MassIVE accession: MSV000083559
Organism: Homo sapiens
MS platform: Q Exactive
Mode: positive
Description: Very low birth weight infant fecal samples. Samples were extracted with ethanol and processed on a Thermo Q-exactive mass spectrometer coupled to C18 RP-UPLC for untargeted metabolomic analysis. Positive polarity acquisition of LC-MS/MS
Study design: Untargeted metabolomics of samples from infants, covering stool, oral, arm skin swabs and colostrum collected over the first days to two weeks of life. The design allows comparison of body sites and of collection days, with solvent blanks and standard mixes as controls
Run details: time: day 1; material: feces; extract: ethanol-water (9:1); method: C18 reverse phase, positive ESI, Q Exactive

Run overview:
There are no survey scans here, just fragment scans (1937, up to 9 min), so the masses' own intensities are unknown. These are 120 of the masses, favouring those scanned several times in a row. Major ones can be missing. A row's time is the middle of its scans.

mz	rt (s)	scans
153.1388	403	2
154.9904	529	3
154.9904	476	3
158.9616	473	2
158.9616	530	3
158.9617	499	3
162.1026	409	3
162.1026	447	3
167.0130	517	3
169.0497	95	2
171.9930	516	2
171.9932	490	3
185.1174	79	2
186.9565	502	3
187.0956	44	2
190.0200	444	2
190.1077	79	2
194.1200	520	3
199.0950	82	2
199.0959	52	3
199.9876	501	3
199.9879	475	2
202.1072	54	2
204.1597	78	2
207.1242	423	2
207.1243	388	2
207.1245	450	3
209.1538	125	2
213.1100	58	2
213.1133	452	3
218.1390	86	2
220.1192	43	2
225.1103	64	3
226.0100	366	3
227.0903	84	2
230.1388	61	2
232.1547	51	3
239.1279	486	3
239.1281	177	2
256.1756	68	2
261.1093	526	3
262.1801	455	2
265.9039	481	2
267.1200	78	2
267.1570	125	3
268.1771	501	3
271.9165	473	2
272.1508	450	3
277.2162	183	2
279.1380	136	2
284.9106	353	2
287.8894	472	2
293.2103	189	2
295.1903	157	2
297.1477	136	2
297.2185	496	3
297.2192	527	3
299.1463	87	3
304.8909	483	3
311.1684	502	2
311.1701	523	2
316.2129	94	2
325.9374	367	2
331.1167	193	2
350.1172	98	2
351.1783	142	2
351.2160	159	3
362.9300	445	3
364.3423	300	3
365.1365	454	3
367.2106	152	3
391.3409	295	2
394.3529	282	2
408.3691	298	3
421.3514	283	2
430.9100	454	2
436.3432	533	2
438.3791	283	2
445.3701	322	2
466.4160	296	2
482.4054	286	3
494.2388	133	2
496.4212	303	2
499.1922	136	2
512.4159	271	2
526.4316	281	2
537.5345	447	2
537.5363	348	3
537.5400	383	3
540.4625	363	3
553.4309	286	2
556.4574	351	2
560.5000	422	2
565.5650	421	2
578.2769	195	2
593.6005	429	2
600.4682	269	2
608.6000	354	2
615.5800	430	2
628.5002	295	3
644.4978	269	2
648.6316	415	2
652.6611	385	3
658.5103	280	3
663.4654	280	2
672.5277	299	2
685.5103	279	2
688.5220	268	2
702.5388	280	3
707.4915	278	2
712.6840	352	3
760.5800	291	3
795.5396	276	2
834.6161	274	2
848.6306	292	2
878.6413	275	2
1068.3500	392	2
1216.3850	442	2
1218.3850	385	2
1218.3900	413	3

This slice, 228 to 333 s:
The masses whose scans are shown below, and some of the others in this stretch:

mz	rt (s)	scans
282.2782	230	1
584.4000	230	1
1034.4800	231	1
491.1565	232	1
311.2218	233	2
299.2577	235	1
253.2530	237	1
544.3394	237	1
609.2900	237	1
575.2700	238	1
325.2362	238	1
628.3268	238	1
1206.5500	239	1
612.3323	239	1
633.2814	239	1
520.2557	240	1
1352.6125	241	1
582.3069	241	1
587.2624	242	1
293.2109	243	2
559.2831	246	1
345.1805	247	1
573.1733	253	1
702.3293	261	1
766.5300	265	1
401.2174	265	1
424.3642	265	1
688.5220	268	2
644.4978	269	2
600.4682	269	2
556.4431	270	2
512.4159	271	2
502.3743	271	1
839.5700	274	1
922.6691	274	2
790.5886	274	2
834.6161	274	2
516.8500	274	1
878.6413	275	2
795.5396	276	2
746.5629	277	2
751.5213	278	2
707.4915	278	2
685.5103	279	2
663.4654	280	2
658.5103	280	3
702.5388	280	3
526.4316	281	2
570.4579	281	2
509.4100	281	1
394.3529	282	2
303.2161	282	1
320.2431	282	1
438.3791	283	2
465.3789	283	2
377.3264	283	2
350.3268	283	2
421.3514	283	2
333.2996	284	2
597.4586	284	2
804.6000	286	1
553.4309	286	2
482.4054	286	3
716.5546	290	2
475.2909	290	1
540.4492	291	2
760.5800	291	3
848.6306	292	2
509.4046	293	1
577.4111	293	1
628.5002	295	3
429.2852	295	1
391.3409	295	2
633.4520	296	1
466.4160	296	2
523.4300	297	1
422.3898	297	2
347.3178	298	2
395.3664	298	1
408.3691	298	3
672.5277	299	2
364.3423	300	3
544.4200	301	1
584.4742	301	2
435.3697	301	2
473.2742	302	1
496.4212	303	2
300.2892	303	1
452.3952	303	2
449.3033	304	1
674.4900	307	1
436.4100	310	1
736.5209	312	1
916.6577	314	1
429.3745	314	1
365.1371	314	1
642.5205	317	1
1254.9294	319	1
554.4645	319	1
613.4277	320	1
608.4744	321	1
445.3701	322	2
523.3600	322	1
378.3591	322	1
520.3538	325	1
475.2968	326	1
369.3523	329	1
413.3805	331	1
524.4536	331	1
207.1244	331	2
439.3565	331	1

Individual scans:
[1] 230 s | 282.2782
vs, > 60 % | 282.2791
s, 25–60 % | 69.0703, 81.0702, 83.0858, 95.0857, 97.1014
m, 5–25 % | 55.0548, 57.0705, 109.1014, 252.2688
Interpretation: Composition C18H36NO+; not identified further. Estimated probability 1.00.
Peak formulas, by exact mass:
- m/z 55.0548 C4H7+
- m/z 57.0705 C4H9+
- m/z 69.0703 C5H9+
- m/z 81.0702 C6H9+
- m/z 83.0858 C6H11+
- m/z 95.0857 C7H11+
- m/z 97.1014 C7H13+
- m/z 109.1014 C8H13+
- m/z 252.2688 C17H34N+ (CH2O lost)
- m/z 282.2791 precursor

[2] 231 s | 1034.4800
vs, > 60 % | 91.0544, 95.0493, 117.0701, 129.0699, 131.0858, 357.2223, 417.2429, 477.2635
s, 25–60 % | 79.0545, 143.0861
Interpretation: Small ions: 143.0861 C11H11+, 131.0858 C10H11+, 129.0699 C10H9+, 117.0701 C9H9+, 91.0544 C7H7+, 79.0545 C6H7+. Often a marker: 91.0544 (benzyl or tropylium); isomers are possible.

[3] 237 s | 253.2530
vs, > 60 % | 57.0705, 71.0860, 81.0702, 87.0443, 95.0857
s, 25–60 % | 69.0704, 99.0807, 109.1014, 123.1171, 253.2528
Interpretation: Composition C17H33O+; not identified further. Estimated probability 0.98.
Peak formulas, by exact mass:
- m/z 57.0705 C4H9+
- m/z 69.0704 C5H9+
- m/z 71.0860 C5H11+
- m/z 81.0702 C6H9+
- m/z 95.0857 C7H11+
- m/z 99.0807 C6H11O+
- m/z 109.1014 C8H13+
- m/z 123.1171 C9H15+
- m/z 253.2528 precursor
Possible structures for C17H34O2 [M+H-H2O]+ (probability):
- 4-hydroxyheptadecan-6-one, CCCCCCCCCCCC(=O)CC(O)CCC 0.16
- FA 17:0, CCCCCCCCCCCCCCCCC(=O)O 0.03
- 1-hydroxyheptadecan-4-one, CCCCCCCCCCCCCC(=O)CCCO 0.03
- not listed 0.78

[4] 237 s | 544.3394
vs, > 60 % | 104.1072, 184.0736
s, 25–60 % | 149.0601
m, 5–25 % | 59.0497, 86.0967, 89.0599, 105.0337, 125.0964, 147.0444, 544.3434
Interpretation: LPC 20:4, C28H50NO7P, [M+H]+; lysophosphatidylcholine by its class-specific fragments. The chain is known only by its carbons and double bonds.
Peak formulas, by exact mass:
- m/z 59.0497 C3H7O+
- m/z 86.0967 C5H12N+
- m/z 104.1072 C5H14NO+
- m/z 105.0337 C7H5O+
- m/z 125.0964 C8H13O+
- m/z 147.0444 C9H7O2+
- m/z 149.0601 C9H9O2+
- m/z 184.0736 C5H15NO4P+
- m/z 544.3434 precursor

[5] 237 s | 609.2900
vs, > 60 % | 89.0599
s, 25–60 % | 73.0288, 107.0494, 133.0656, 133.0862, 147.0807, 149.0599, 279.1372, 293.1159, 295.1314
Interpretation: Candidate ion formulas, none certain: C29H46NaO12+, score 0.11. Small ions: 89.0599 C4H9O2+, 73.0288 C3H5O2+. Often a marker: 89.0599 (polyethylene glycol unit); isomers are possible.

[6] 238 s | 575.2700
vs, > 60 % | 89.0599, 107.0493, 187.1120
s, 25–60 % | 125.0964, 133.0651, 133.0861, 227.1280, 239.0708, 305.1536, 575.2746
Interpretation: Candidate ion formulas, none certain: C27H43O13+, score 0.39. Small ions: 89.0599 C4H9O2+. Often a marker: 89.0599 (polyethylene glycol unit); isomers are possible.

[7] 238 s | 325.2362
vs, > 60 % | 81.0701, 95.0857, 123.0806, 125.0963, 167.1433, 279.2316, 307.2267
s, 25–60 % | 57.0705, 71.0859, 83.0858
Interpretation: Likely formula C19H32O4 ([M+H]+, ion C19H33O4+). Estimated probability 0.94.
Peak formulas, by exact mass:
- m/z 57.0705 C4H9+
- m/z 71.0859 C5H11+
- m/z 81.0701 C6H9+
- m/z 83.0858 C6H11+
- m/z 95.0857 C7H11+
- m/z 123.0806 C8H11O+
- m/z 125.0963 C8H13O+
- m/z 167.1433 C11H19O+
- m/z 279.2316 C18H31O2+ (CH2O2 lost)
- m/z 307.2267 C19H31O3+ (H2O lost)

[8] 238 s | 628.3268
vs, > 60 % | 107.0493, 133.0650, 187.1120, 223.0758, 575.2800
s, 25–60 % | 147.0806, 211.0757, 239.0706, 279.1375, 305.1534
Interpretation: Likely formula C38H42O7 ([M+NH4]+, ion C38H46NO7+). Estimated probability 0.95.
Peak formulas, by exact mass:
- m/z 107.0493 C7H7O+
- m/z 133.0650 C9H9O+
- m/z 147.0806 C10H11O+
- m/z 187.1120 C13H15O+
- m/z 211.0757 C14H11O2+
- m/z 223.0758 C15H11O2+
- m/z 239.0706 C15H11O3+
- m/z 279.1375 C19H19O2+
- m/z 305.1534 C21H21O2+
- m/z 575.2800 C38H39O5+ (2 H2O + NH3 lost)
Possible structures for C38H42O7 [M+NH4]+ (probability):
- Oc1ccc(C=CC(C(O)CCCc2ccc(O)cc2)C2C(O)CC(CCc3ccc(O)cc3)OC2c2ccc(O)cc2)cc1 0.11
- not listed 0.89

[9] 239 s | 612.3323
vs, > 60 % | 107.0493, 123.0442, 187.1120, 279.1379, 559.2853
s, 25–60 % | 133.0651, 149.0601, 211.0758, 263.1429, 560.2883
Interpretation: Likely formula C38H42O6 ([M+NH4]+, ion C38H46NO6+). Estimated probability 0.96.
Peak formulas, by exact mass:
- m/z 107.0493 C7H7O+
- m/z 123.0442 C7H7O2+
- m/z 133.0651 C9H9O+
- m/z 149.0601 C9H9O2+
- m/z 187.1120 C13H15O+
- m/z 211.0758 C14H11O2+
- m/z 263.1429 C19H19O+
- m/z 279.1379 C19H19O2+
- m/z 559.2853 C38H39O4+ (2 H2O + NH3 lost)

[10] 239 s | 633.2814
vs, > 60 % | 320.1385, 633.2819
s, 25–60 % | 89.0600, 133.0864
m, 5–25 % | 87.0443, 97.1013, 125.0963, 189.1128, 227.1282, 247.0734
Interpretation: Comes out with scan 8, and the two masses fit one molecule, C38H42O7, as [M+NH4]+ there and [M+Na]+ here. That would make the ion C38H42NaO7+.
Peak formulas, by exact mass:
- m/z 87.0443 C4H7O2+
- m/z 97.1013 C7H13+
- m/z 125.0963 C8H13O+
- m/z 189.1128 C9H17O4+
- m/z 227.1282 C12H19O4+
- m/z 247.0734 C15H12NaO2+
- m/z 320.1385 C19H21NaO3+•
- m/z 633.2819 precursor

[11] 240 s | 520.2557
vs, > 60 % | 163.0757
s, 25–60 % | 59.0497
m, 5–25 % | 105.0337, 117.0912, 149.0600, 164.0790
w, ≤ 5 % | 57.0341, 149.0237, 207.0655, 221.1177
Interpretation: Likely formula C27H34O9 ([M+NH4]+, ion C27H38NO9+). Estimated probability 0.95. Class: Benzene and substituted derivatives.
Peak formulas, by exact mass:
- m/z 59.0497 C3H7O+
- m/z 105.0337 C7H5O+
- m/z 117.0912 C6H13O2+
- m/z 149.0600 C9H9O2+
- m/z 163.0757 C10H11O2+
- m/z 207.0655 C11H11O4+
- m/z 221.1177 C13H17O3+

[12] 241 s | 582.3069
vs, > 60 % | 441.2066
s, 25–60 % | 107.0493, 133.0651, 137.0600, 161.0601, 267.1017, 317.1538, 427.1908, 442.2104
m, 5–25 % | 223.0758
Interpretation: Likely formula C33H40O8 ([M+NH4]+, ion C33H44NO8+). Estimated probability 0.93.
Peak formulas, by exact mass:
- m/z 107.0493 C7H7O+
- m/z 133.0651 C9H9O+
- m/z 137.0600 C8H9O2+
- m/z 161.0601 C10H9O2+
- m/z 223.0758 C15H11O2+
- m/z 267.1017 C17H15O3+
- m/z 317.1538 C22H21O2+

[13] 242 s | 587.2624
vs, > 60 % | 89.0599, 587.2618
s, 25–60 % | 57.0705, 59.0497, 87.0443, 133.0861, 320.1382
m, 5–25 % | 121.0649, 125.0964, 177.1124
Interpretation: Appears at about the same time as scan 12, and together they fit one molecule, C33H40O8, as [M+NH4]+ there and [M+Na]+ here. So this ion is probably C33H40NaO8+.
Peak formulas, by exact mass:
- m/z 57.0705 C4H9+
- m/z 59.0497 C3H7O+
- m/z 87.0443 C4H7O2+
- m/z 121.0649 C8H9O+
- m/z 125.0964 C8H13O+
- m/z 320.1382 C19H21NaO3+•
- m/z 587.2618 precursor

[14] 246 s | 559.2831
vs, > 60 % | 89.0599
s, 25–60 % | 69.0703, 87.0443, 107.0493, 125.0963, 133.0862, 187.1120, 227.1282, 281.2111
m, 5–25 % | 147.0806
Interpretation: Candidate ion formulas, none certain: C31H44O7P+, score 0.23; C21H43N4O13+, score 0.08. Small ions: 89.0599 C4H9O2+, 87.0443 C4H7O2+, 69.0703 C5H9+. Often a marker: 89.0599 (polyethylene glycol unit); isomers are possible.

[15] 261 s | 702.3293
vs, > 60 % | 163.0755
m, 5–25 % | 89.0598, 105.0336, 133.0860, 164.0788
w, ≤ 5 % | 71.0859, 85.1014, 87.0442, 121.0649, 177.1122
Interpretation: Tentatively Di(propylene glycol) dibenzoate, CC(COCC(C)OC(=O)c1ccccc1)OC(=O)c1ccccc1 (C20H22O5, [2M+NH4]+). Another ion of the same compound would help confirm this. Estimated probability 0.53.
Peak formulas, by exact mass:
- m/z 105.0336 C7H5O+
- m/z 163.0755 C10H11O2+

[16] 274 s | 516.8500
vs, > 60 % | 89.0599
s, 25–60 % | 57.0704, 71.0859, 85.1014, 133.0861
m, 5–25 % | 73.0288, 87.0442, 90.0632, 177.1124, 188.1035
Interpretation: Small ions: 89.0599 C4H9O2+, 87.0442 C4H7O2+, 85.1014 C6H13+, 73.0288 C3H5O2+, 71.0859 C5H11+, 57.0704 C4H9+. Often a marker: 89.0599 (polyethylene glycol unit); isomers are possible.

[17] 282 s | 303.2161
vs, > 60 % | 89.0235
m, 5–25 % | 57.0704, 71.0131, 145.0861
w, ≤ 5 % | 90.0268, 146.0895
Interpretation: Tentatively dibutyl 2-butoxybutanedioate, CCCCOC(=O)CC(OCCCC)C(=O)OCCCC (C16H30O5, [M+H]+). Estimated probability 0.60.
Peak formulas, by exact mass:
- m/z 57.0704 C4H9+
- m/z 71.0131 C3H3O2+
- m/z 89.0235 C3H5O3+
- m/z 145.0861 C7H13O3+
Possible structures for C16H30O5 [M+H]+ (probability):
- dibutyl 2-butoxybutanedioate, CCCCOC(=O)CC(OCCCC)C(=O)OCCCC 0.60
- bis(2-methylpropyl) 2-(2-methylpropoxy)butanedioate, CC(C)COC(=O)CC(OCC(C)C)C(=O)OCC(C)C 0.09
- not listed 0.31

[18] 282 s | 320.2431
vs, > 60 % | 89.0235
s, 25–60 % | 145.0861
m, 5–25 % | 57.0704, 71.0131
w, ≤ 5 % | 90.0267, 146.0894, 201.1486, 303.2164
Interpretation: Elutes with scan 17, and the two masses fit one molecule, C16H30O5, as [M+H]+ there and [M+NH4]+ here. So this ion is probably C16H34NO5+.
Peak formulas, by exact mass:
- m/z 57.0704 C4H9+
- m/z 71.0131 C3H3O2+
- m/z 89.0235 C3H5O3+
- m/z 145.0861 C7H13O3+

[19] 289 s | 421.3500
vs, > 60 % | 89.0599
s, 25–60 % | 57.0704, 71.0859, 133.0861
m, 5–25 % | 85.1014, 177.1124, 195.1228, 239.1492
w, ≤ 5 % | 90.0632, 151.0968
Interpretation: Likely formula C23H48O6 ([M+H]+, ion C23H49O6+). Estimated probability 0.99. Class: Organooxygen compounds.
Peak formulas, by exact mass:
- m/z 57.0704 C4H9+
- m/z 71.0859 C5H11+
- m/z 85.1014 C6H13+
- m/z 195.1228 C8H19O5+
- m/z 239.1492 C10H23O6+
Possible structures for C23H48O6 [M+H]+ (probability):
- 2-[2-[2-[2-(2-tridecoxyethoxy)ethoxy]ethoxy]ethoxy]ethanol, CCCCCCCCCCCCCOCCOCCOCCOCCOCCO 0.48
- not listed 0.52

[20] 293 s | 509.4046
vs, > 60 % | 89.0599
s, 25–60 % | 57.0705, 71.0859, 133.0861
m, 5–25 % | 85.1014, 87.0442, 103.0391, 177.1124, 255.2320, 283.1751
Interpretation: Likely formula C27H56O8 ([M+H]+, ion C27H57O8+). Estimated probability 0.97. Class: Organooxygen compounds.
Peak formulas, by exact mass:
- m/z 57.0705 C4H9+
- m/z 71.0859 C5H11+
- m/z 85.1014 C6H13+
- m/z 87.0442 C4H7O2+
- m/z 103.0391 C4H7O3+
- m/z 255.2320 C16H31O2+
- m/z 283.1751 C12H27O7+

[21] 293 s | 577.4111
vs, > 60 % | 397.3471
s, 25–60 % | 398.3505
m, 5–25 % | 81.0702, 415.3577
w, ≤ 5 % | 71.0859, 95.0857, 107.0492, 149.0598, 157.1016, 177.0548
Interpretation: Likely formula C34H56O7 ([M+H]+, ion C34H57O7+). Estimated probability 0.96. Class: Steroids and steroid derivatives.
Peak formulas, by exact mass:
- m/z 81.0702 C6H9+
- m/z 177.0548 C10H9O3+
- m/z 397.3471 C28H45O+
- m/z 415.3577 C28H47O2+
Possible structures for C34H56O7 [M+H]+ (probability):
- CC(C)C(C)CCC(C)C1CCC2C3C(=O)C=C4CC(OC5OC(CO)C(O)C(O)C5O)CCC4(C)C3CCC12C (in silico) 0.11
- CC(C)C(C)CCC(C)C1CCC2C3CC=C4CC(OC5OC(CO)C(O)C(O)C5O)CCC4(C)C3C(=O)CC12C 0.04
- not listed 0.85

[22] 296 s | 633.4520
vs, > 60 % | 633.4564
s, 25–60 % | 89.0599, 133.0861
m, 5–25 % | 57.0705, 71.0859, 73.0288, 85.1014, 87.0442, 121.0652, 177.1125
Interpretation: Likely formula C32H66O10 ([M+Na]+, ion C32H66NaO10+). Estimated probability 0.90. Class: Organooxygen compounds. Another ion of the same compound would help confirm this.
Peak formulas, by exact mass:
- m/z 57.0705 C4H9+
- m/z 71.0859 C5H11+
- m/z 73.0288 C3H5O2+
- m/z 85.1014 C6H13+
- m/z 87.0442 C4H7O2+
- m/z 89.0599 C4H9O2+
- m/z 121.0652 C8H9O+
- m/z 133.0861 C6H13O3+
- m/z 177.1125 C8H17O4+
- m/z 633.4564 precursor

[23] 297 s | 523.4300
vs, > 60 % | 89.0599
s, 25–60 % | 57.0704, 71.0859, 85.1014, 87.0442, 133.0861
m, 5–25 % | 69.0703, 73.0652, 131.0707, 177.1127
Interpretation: Tentative composition C27H59N2O7+. Another ion of the same compound would help confirm this. Estimated probability 0.84.
Peak formulas, by exact mass:
- m/z 57.0704 C4H9+
- m/z 69.0703 C5H9+
- m/z 71.0859 C5H11+
- m/z 73.0652 C4H9O+
- m/z 85.1014 C6H13+
- m/z 87.0442 C4H7O2+
- m/z 131.0707 C6H11O3+

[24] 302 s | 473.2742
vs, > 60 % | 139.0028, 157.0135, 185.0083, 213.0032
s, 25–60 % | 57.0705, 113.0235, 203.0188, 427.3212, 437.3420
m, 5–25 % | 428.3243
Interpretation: Likely formula C24H40O9 ([M+H]+, ion C24H41O9+). Estimated probability 0.95. Class: Carboxylic acids and derivatives.
Peak formulas, by exact mass:
- m/z 57.0705 C4H9+
- m/z 113.0235 C5H5O3+
- m/z 157.0135 C6H5O5+
- m/z 185.0083 C7H5O6+
- m/z 203.0188 C7H7O7+
- m/z 213.0032 C8H5O7+
Possible structures for C24H40O9 [M+H]+ (probability):
- tetrabutyl oxolane-2,3,4,5-tetracarboxylate, CCCCOC(=O)C1OC(C(=O)OCCCC)C(C(=O)OCCCC)C1C(=O)OCCCC 0.07
- tetrakis(2-methylpropyl) oxolane-2,3,4,5-tetracarboxylate, CC(C)COC(=O)C1OC(C(=O)OCC(C)C)C(C(=O)OCC(C)C)C1C(=O)OCC(C)C 0.03
- not listed 0.90

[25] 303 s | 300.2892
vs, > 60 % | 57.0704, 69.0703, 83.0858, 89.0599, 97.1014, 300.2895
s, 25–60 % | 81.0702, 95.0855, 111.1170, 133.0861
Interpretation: Composition C18H38NO2+; not identified further. Estimated probability 1.00. Class: Fatty Acyls.
Peak formulas, by exact mass:
- m/z 57.0704 C4H9+
- m/z 69.0703 C5H9+
- m/z 81.0702 C6H9+
- m/z 83.0858 C6H11+
- m/z 95.0855 C7H11+
- m/z 97.1014 C7H13+
- m/z 111.1170 C8H15+
- m/z 300.2895 precursor

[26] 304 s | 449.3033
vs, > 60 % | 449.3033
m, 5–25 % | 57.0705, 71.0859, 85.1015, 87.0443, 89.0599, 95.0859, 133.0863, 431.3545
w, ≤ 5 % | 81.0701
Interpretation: Likely formula C28H42O3 ([M+Na]+, ion C28H42NaO3+). Another ion of the same compound would help confirm this. Estimated probability 0.92.
Peak formulas, by exact mass:
- m/z 57.0705 C4H9+
- m/z 71.0859 C5H11+
- m/z 81.0701 C6H9+
- m/z 85.1015 C6H13+
- m/z 87.0443 C4H7O2+
- m/z 95.0859 C7H11+
- m/z 449.3033 precursor

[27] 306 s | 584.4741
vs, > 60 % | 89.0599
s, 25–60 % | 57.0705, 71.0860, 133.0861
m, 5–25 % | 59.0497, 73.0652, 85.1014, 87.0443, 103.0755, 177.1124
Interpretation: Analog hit: Polidocanol | CCCCCCCCCCCCOCCOCCOCCOCCOCCOCCOCCOCCOCCO | [M+NH4]+ | delta -15.9949 | -O. Likely C30H62O9, observed as [M+NH4]+. Most simply one oxygen fewer (a deoxy form), position undetermined. The link is tentative.
Peak formulas, by exact mass:
- m/z 57.0705 C4H9+
- m/z 71.0860 C5H11+
- m/z 73.0652 C4H9O+
- m/z 85.1014 C6H13+
- m/z 87.0443 C4H7O2+
- m/z 89.0599 C4H9O2+
- m/z 133.0861 C6H13O3+
- m/z 177.1124 C8H17O4+

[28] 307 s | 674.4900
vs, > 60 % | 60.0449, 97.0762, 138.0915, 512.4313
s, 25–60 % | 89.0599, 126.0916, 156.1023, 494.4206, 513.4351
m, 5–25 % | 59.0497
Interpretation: Small ions: 97.0762 C5H9N2+, 89.0599 C4H9O2+, 60.0449 C2H6NO+, 59.0497 C3H7O+. Often a marker: 89.0599 (polyethylene glycol unit); isomers are possible.

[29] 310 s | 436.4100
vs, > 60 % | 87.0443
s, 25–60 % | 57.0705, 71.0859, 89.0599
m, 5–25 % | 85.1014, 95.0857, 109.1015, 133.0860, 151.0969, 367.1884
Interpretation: Small ions: 109.1015 C8H13+, 95.0857 C7H11+, 89.0599 C4H9O2+, 87.0443 C4H7O2+, 85.1014 C6H13+, 71.0859 C5H11+, 57.0705 C4H9+. Often a marker: 89.0599 (polyethylene glycol unit); isomers are possible.

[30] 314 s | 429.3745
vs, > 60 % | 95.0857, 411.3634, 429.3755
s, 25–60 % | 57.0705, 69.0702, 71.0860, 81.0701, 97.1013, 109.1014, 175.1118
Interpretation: Likely formula C29H48O2 ([M+H]+, ion C29H49O2+). This scan alone may not settle the call. Estimated probability 0.80.
Peak formulas, by exact mass:
- m/z 57.0705 C4H9+
- m/z 69.0702 C5H9+
- m/z 71.0860 C5H11+
- m/z 81.0701 C6H9+
- m/z 95.0857 C7H11+
- m/z 97.1013 C7H13+
- m/z 109.1014 C8H13+
- m/z 175.1118 C12H15O+
- m/z 411.3634 C29H47O+ (H2O lost)
- m/z 429.3755 precursor
Possible structures for C29H48O2 [M+H]+ (probability):
- CCC(CCC(C)C1CCC2C3C(=O)C=C4CC(O)CCC4(C)C3CCC12C)C(C)C 0.37
- Stigmastane-3,6-dione, CCC(CCC(C)C1CCC2C3CC(=O)C4CC(=O)CCC4(C)C3CCC12C)C(C)C 0.07
- CCC(CCC(C)C1CCC2C3C(C=O)=C4CC(O)CCC4(C)C3CCC12C)C(C)C 0.03
- CCC(CCC(C)C1CCC2C3C(=O)C(=O)C4CCCCC4(C)C3CCC12C)C(C)C 0.03
- not listed 0.50

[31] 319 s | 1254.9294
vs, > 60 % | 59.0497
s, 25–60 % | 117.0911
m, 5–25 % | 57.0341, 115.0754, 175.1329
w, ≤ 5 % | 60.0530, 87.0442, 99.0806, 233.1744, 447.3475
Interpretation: Likely CC(O)COC(C)COC(C)COC(C)COC(C)COC(C)COC(C)COC(C)COC(C)COC(C)COC(C)COC(C)COC(C)COC(C)COC(C)COC(C)COC(C)COC(C)COC(C)COC(C)COC(C)CO (C63H128O22, [M+NH4]+). Estimated probability 0.74.
Peak formulas, by exact mass:
- m/z 57.0341 C3H5O+
- m/z 59.0497 C3H7O+
- m/z 87.0442 C4H7O2+
- m/z 99.0806 C6H11O+
- m/z 115.0754 C6H11O2+
- m/z 117.0911 C6H13O2+
- m/z 175.1329 C9H19O3+
- m/z 233.1744 C12H25O4+
Possible structures for C63H128O22 [M+NH4]+ (probability):
- CC(O)COC(C)COC(C)COC(C)COC(C)COC(C)COC(C)COC(C)COC(C)COC(C)COC(C)COC(C)COC(C)COC(C)COC(C)COC(C)COC(C)COC(C)COC(C)COC(C)COC(C)CO 0.74
- not listed 0.26

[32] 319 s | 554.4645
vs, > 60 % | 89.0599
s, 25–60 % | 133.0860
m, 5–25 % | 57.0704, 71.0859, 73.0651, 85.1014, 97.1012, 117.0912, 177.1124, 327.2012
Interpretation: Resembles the [M+NH4]+ spectrum of Polidocanol (CCCCCCCCCCCCOCCOCCOCCOCCOCCOCCOCCOCCOCCO, m/z 600.4681); the precursor differs by -CH2O2. Likely C29H60O8, observed as [M+NH4]+. Treat the relationship as a lead only.
Peak formulas, by exact mass:
- m/z 57.0704 C4H9+
- m/z 71.0859 C5H11+
- m/z 73.0651 C4H9O+
- m/z 85.1014 C6H13+
- m/z 97.1012 C7H13+
- m/z 117.0912 C6H13O2+
- m/z 327.2012 C14H31O8+

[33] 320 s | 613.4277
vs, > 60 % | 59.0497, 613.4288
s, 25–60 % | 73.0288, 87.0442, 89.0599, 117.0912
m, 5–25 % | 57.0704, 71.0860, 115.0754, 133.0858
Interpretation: Likely formula C32H62O9 ([M+Na]+, ion C32H62NaO9+). Estimated probability 0.93. Class: Fatty Acyls. Another ion of the same compound would help confirm this.
Peak formulas, by exact mass:
- m/z 57.0704 C4H9+
- m/z 59.0497 C3H7O+
- m/z 71.0860 C5H11+
- m/z 73.0288 C3H5O2+
- m/z 87.0442 C4H7O2+
- m/z 115.0754 C6H11O2+
- m/z 117.0912 C6H13O2+
- m/z 613.4288 precursor

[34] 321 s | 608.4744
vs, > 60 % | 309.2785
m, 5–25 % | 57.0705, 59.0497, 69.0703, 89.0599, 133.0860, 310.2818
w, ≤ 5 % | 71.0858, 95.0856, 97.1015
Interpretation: Comes out with scan 33, and together they fit one molecule, C32H62O9, as [M+Na]+ there and [M+NH4]+ here. The ion is then C32H66NO9+.
Peak formulas, by exact mass:
- m/z 57.0705 C4H9+
- m/z 59.0497 C3H7O+
- m/z 69.0703 C5H9+
- m/z 309.2785 C20H37O2+
Possible structures for C32H62O9 [M+NH4]+ (probability):
- CCCCCCCCC=CCCCCCCCC(=O)OCCOCCOCCOCCOCCOCCOCCO (in silico) 0.17
- not listed 0.83

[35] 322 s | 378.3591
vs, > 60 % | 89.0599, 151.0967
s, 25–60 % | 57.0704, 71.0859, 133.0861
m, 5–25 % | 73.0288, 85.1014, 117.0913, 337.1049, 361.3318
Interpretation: Likely formula C21H44O4 ([M+NH4]+, ion C21H48NO4+). Estimated probability 0.98. Class: Organooxygen compounds.
Peak formulas, by exact mass:
- m/z 57.0704 C4H9+
- m/z 71.0859 C5H11+
- m/z 73.0288 C3H5O2+
- m/z 85.1014 C6H13+
- m/z 117.0913 C6H13O2+
- m/z 151.0967 C6H15O4+
- m/z 361.3318 C21H45O4+ (NH3 lost)

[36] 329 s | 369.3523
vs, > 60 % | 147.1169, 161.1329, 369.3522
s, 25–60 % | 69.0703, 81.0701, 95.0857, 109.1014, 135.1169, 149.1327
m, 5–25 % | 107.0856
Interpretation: Composition C27H45+; not identified further. Estimated probability 1.00. Class: Steroids and steroid derivatives.
Peak formulas, by exact mass:
- m/z 69.0703 C5H9+
- m/z 81.0701 C6H9+
- m/z 95.0857 C7H11+
- m/z 107.0856 C8H11+
- m/z 109.1014 C8H13+
- m/z 135.1169 C10H15+
- m/z 147.1169 C11H15+
- m/z 149.1327 C11H17+
- m/z 161.1329 C12H17+
- m/z 369.3522 precursor

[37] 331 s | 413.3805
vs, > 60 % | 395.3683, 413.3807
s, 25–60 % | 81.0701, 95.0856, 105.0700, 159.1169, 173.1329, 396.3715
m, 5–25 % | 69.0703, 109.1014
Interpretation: Composition C29H49O+; not identified further. Estimated probability 0.99. Class: Steroids and steroid derivatives.
Peak formulas, by exact mass:
- m/z 69.0703 C5H9+
- m/z 81.0701 C6H9+
- m/z 95.0856 C7H11+
- m/z 105.0700 C8H9+
- m/z 109.1014 C8H13+
- m/z 159.1169 C12H15+
- m/z 173.1329 C13H17+
- m/z 395.3683 C29H47+ (H2O lost)
- m/z 413.3807 precursor
Possible structures for C29H52O3 [M+H-2H2O]+ (probability):
- CCC(CCC(C)C1CCC2C3CC(O)C4(O)CC(O)CCC4(C)C3CCC12C)C(C)C 0.06
- CCC(CCC(C)C1CCC2C3C(O)CC4(O)CC(O)CCC4(C)C3CCC12C)C(C)C 0.04
- not listed 0.90

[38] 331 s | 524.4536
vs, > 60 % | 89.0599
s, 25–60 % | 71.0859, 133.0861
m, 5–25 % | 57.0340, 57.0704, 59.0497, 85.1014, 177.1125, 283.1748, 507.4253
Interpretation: Likely formula C28H58O7 ([M+NH4]+, ion C28H62NO7+). Estimated probability 0.98. Class: Organooxygen compounds.
Peak formulas, by exact mass:
- m/z 57.0340 C3H5O+
- m/z 57.0704 C4H9+
- m/z 59.0497 C3H7O+
- m/z 71.0859 C5H11+
- m/z 85.1014 C6H13+
- m/z 283.1748 C12H27O7+
- m/z 507.4253 C28H59O7+ (NH3 lost)
Possible structures for C28H58O7 [M+NH4]+ (probability):
- CCCCCCCCCCCCCCCCOCCOCCOCCOCCOCCOCCO 0.49
- not listed 0.51

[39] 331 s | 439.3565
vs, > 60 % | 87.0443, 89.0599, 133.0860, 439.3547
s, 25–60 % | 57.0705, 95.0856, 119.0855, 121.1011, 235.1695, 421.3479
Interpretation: Composition C30H47O2+; not identified further. Estimated probability 1.00.
Peak formulas, by exact mass:
- m/z 57.0705 C4H9+
- m/z 87.0443 C4H7O2+
- m/z 95.0856 C7H11+
- m/z 119.0855 C9H11+
- m/z 121.1011 C9H13+
- m/z 235.1695 C15H23O2+
- m/z 421.3479 C30H45O+ (H2O lost)
- m/z 439.3547 precursor

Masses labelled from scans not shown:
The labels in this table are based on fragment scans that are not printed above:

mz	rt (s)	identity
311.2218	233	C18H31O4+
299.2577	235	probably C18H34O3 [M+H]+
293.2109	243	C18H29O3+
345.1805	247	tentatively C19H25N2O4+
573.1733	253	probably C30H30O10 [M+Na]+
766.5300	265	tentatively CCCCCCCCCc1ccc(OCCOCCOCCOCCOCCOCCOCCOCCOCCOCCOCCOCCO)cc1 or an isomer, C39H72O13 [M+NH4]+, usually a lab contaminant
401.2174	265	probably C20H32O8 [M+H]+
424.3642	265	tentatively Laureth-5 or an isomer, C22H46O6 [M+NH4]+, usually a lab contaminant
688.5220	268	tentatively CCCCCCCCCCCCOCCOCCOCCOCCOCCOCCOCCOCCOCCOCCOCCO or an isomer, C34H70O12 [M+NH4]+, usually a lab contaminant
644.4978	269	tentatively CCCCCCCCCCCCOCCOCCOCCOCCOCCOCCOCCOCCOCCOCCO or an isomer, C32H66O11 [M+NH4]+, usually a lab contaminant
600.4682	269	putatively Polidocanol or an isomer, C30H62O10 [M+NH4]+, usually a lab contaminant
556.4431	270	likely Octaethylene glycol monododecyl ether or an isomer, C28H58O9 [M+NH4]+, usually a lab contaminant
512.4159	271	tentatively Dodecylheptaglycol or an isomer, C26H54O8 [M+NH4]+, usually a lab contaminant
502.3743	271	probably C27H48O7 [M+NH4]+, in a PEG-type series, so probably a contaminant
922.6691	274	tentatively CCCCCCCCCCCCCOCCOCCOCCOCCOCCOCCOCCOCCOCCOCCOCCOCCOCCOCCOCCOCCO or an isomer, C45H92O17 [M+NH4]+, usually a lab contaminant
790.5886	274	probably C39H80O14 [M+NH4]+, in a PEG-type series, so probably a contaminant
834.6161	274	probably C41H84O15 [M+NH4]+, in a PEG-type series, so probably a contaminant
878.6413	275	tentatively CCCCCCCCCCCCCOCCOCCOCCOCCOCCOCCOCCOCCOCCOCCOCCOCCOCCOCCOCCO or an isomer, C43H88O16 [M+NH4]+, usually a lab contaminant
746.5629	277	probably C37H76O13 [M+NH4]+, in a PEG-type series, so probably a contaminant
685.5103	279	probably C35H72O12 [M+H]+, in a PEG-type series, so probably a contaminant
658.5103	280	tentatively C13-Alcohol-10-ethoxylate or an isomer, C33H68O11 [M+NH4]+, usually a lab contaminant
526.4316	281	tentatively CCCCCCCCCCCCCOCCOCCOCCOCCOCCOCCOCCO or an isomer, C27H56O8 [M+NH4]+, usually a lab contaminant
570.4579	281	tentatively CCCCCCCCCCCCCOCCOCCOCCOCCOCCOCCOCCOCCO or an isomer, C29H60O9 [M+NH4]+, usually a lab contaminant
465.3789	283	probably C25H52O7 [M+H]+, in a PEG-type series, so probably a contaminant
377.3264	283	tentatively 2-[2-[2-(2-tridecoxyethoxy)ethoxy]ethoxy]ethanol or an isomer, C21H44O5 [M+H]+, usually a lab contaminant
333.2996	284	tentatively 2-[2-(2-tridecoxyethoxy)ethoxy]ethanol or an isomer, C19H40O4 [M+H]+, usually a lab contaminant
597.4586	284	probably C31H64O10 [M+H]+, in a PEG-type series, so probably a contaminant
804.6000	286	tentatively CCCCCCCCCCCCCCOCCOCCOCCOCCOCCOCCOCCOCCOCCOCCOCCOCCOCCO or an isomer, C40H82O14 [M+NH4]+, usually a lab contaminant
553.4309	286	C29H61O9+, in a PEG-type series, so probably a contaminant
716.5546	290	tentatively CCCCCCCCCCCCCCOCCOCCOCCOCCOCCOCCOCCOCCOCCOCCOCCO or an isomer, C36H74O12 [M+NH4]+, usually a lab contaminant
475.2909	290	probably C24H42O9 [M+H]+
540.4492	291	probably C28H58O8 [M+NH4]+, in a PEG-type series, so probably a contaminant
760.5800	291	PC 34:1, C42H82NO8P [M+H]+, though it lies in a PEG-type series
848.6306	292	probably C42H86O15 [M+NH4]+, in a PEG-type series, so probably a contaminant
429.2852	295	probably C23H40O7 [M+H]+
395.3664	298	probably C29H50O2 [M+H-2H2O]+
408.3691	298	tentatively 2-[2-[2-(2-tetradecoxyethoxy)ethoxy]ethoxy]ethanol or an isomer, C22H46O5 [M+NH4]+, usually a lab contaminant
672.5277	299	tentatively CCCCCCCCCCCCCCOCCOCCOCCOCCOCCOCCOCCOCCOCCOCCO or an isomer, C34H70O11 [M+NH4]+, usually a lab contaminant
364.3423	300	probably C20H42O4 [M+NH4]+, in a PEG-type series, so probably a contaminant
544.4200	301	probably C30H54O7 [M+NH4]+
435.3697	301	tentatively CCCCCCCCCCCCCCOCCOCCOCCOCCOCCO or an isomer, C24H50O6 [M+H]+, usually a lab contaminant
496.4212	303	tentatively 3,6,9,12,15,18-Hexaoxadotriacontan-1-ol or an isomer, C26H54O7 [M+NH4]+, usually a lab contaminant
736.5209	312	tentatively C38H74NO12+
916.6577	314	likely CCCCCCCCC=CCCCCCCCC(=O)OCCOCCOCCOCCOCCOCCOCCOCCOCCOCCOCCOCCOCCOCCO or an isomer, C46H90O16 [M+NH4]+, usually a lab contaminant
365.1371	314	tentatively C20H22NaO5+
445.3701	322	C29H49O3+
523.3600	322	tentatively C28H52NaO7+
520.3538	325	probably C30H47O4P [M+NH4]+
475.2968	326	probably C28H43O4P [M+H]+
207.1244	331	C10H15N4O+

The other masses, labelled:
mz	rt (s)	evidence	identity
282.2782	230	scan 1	C18H36NO+
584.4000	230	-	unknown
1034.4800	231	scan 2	unknown
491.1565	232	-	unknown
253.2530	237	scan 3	C17H33O+
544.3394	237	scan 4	LPC 20:4, C28H50NO7P [M+H]+
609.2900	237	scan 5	unknown
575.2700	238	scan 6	unknown
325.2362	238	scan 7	probably C19H32O4 [M+H]+
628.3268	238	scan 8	probably C38H42O7 [M+NH4]+
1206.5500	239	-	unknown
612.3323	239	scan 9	probably C38H42O6 [M+NH4]+
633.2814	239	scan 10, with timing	probably [M+Na]+ of the molecule that gives 628.3268 (C38H42O7)
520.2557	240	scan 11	probably C27H34O9 [M+NH4]+
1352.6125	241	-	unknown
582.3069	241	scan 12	probably C33H40O8 [M+NH4]+
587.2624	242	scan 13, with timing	probably [M+Na]+ of the molecule that gives 582.3069 (C33H40O8)
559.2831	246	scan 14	unknown
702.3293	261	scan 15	tentatively Di(propylene glycol) dibenzoate, C20H22O5 [2M+NH4]+, usually a lab contaminant
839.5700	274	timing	probably [M+Na]+ of the molecule that gives 834.6161 (C41H84O15), in a PEG-type series, so probably a contaminant
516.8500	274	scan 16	unknown
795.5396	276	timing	probably [M+Na]+ of the molecule that gives 790.5886 (C39H80O14), in a PEG-type series, so probably a contaminant
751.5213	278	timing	probably [M+Na]+ of the molecule that gives 746.5629 (C37H76O13), in a PEG-type series, so probably a contaminant
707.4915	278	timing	probably [M+Na]+ of the molecule that gives 685.5103 (C35H72O12), in a PEG-type series, so probably a contaminant
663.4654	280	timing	probably [M+Na]+ of the molecule that gives 658.5103 (tentatively C13-Alcohol-10-ethoxylate or an isomer), usually a lab contaminant
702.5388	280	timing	probably [M+NH4]+ of the molecule that gives 685.5103 (C35H72O12), in a PEG-type series, so probably a contaminant
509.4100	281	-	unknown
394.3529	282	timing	probably [M+NH4]+ of the molecule that gives 377.3264 (C21H44O5), usually a lab contaminant
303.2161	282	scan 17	tentatively dibutyl 2-butoxybutanedioate, C16H30O5 [M+H]+, usually a lab contaminant
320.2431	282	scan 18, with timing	probably [M+NH4]+ of the molecule that gives 303.2161 (tentatively dibutyl 2-butoxybutanedioate), usually a lab contaminant
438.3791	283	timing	probably [M+NH4]+ of the molecule that gives 421.3514 (C23H48O6), in a PEG-type series, so probably a contaminant
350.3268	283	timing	probably [M+NH4]+ of the molecule that gives 333.2996 (tentatively 2-[2-(2-tridecoxyethoxy)ethoxy]ethanol or an isomer), usually a lab contaminant
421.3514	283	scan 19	probably C23H48O6 [M+H]+, in a PEG-type series, so probably a contaminant
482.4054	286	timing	probably [M+NH4]+ of the molecule that gives 465.3789 (C25H52O7), in a PEG-type series, so probably a contaminant
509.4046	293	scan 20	probably C27H56O8 [M+H]+, in a PEG-type series, so probably a contaminant
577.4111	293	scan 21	probably C34H56O7 [M+H]+
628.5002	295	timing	probably [M+NH4]+ of the molecule that gives 633.4520 (C32H66O10)
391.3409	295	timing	probably [M+H]+ of the molecule that gives 408.3691 (C22H46O5), usually a lab contaminant
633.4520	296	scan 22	probably C32H66O10 [M+Na]+
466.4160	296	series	likely a PEG-type polymer or detergent, one of a series 44.026 Da apart in neutral mass
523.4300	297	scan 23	tentatively C27H59N2O7+
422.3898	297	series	likely a PEG-type polymer or detergent, one of a series 44.026 Da apart in neutral mass
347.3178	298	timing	probably [M+H]+ of the molecule that gives 364.3423 (C20H42O4), in a PEG-type series, so probably a contaminant
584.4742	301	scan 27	probably C30H62O9 [M+NH4]+, in a PEG-type series, so probably a contaminant
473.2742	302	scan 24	probably C24H40O9 [M+H]+
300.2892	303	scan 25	C18H38NO2+
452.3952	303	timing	probably [M+NH4]+ of the molecule that gives 435.3697 (tentatively CCCCCCCCCCCCCCOCCOCCOCCOCCOCCO or an isomer), usually a lab contaminant
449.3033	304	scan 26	probably C28H42O3 [M+Na]+
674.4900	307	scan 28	unknown
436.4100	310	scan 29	unknown
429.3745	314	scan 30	probably C29H48O2 [M+H]+
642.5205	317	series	likely a PEG-type polymer or detergent, one of a series 44.026 Da apart in neutral mass
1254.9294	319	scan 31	likely CC(O)COC(C)COC(C)COC(C)COC(C)COC(C)COC(C)COC(C)COC(C)COC(C)COC(C)COC(C)COC(C)COC(C)COC(C)COC(C)COC(C)COC(C)COC(C)COC(C)COC(C)CO, C63H128O22 [M+NH4]+, usually a lab contaminant
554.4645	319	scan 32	probably C29H60O8 [M+NH4]+, in a PEG-type series, so probably a contaminant
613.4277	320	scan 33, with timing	probably [M+Na]+ of the molecule that gives 608.4744 (C32H62O9)
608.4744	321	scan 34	probably C32H62O9 [M+NH4]+
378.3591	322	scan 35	probably C21H44O4 [M+NH4]+
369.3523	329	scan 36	C27H45+
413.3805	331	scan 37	C29H49O+
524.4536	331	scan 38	probably C28H58O7 [M+NH4]+
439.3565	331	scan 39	C30H47O2+

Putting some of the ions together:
- At 238 s, 2 masses probably come from one molecule, C38H42O7: 628.3268 [M+NH4]+ and 633.2814 [M+Na]+.
- At 241 s, 2 masses probably come from one molecule, C33H40O8: 582.3069 [M+NH4]+ and 587.2624 [M+Na]+.
- At 274 s, 2 masses probably come from one molecule, C39H80O14, in a PEG-type series, so probably a contaminant: 790.5886 [M+NH4]+ and 795.5396 [M+Na]+.
- At 274 s, 2 masses probably come from one molecule, C41H84O15, in a PEG-type series, so probably a contaminant: 834.6161 [M+NH4]+ and 839.5700 [M+Na]+.
- At 277 s, 2 masses probably come from one molecule, C37H76O13, in a PEG-type series, so probably a contaminant: 746.5629 [M+NH4]+ and 751.5213 [M+Na]+.
- At 279 s, 3 masses probably come from one molecule, C35H72O12, in a PEG-type series, so probably a contaminant: 685.5103 [M+H]+, 707.4915 [M+Na]+ and 702.5388 [M+NH4]+.
- At 280 s, 2 masses probably come from one molecule, tentatively C13-Alcohol-10-ethoxylate or an isomer (C33H68O11), usually a lab contaminant: 658.5103 [M+NH4]+ and 663.4654 [M+Na]+.
- At 282 s, 2 masses probably come from one molecule, tentatively dibutyl 2-butoxybutanedioate (C16H30O5), usually a lab contaminant: 303.2161 [M+H]+ and 320.2431 [M+NH4]+.
- At 283 s, 2 masses probably come from one molecule, C25H52O7, in a PEG-type series, so probably a contaminant: 465.3789 [M+H]+ and 482.4054 [M+NH4]+.
- At 283 s, 2 masses probably come from one molecule, tentatively 2-[2-[2-(2-tridecoxyethoxy)ethoxy]ethoxy]ethanol or an isomer (C21H44O5), usually a lab contaminant: 377.3264 [M+H]+ and 394.3529 [M+NH4]+.
- At 283 s, 2 masses probably come from one molecule, C23H48O6, in a PEG-type series, so probably a contaminant: 421.3514 [M+H]+ and 438.3791 [M+NH4]+.
- At 284 s, 2 masses probably come from one molecule, tentatively 2-[2-(2-tridecoxyethoxy)ethoxy]ethanol or an isomer (C19H40O4), usually a lab contaminant: 333.2996 [M+H]+ and 350.3268 [M+NH4]+.
- At 296 s, 2 masses probably come from one molecule, C32H66O10: 633.4520 [M+Na]+ and 628.5002 [M+NH4]+.
- At 298 s, 2 masses probably come from one molecule, tentatively 2-[2-[2-(2-tetradecoxyethoxy)ethoxy]ethoxy]ethanol or an isomer (C22H46O5), usually a lab contaminant: 408.3691 [M+NH4]+ and 391.3409 [M+H]+.
- At 300 s, 2 masses probably come from one molecule, C20H42O4, in a PEG-type series, so probably a contaminant: 364.3423 [M+NH4]+ and 347.3178 [M+H]+.
- At 301 s, 2 masses probably come from one molecule, tentatively CCCCCCCCCCCCCCOCCOCCOCCOCCOCCO or an isomer (C24H50O6), usually a lab contaminant: 435.3697 [M+H]+ and 452.3952 [M+NH4]+.
- At 321 s, 2 masses probably come from one molecule, C32H62O9: 608.4744 [M+NH4]+ and 613.4277 [M+Na]+.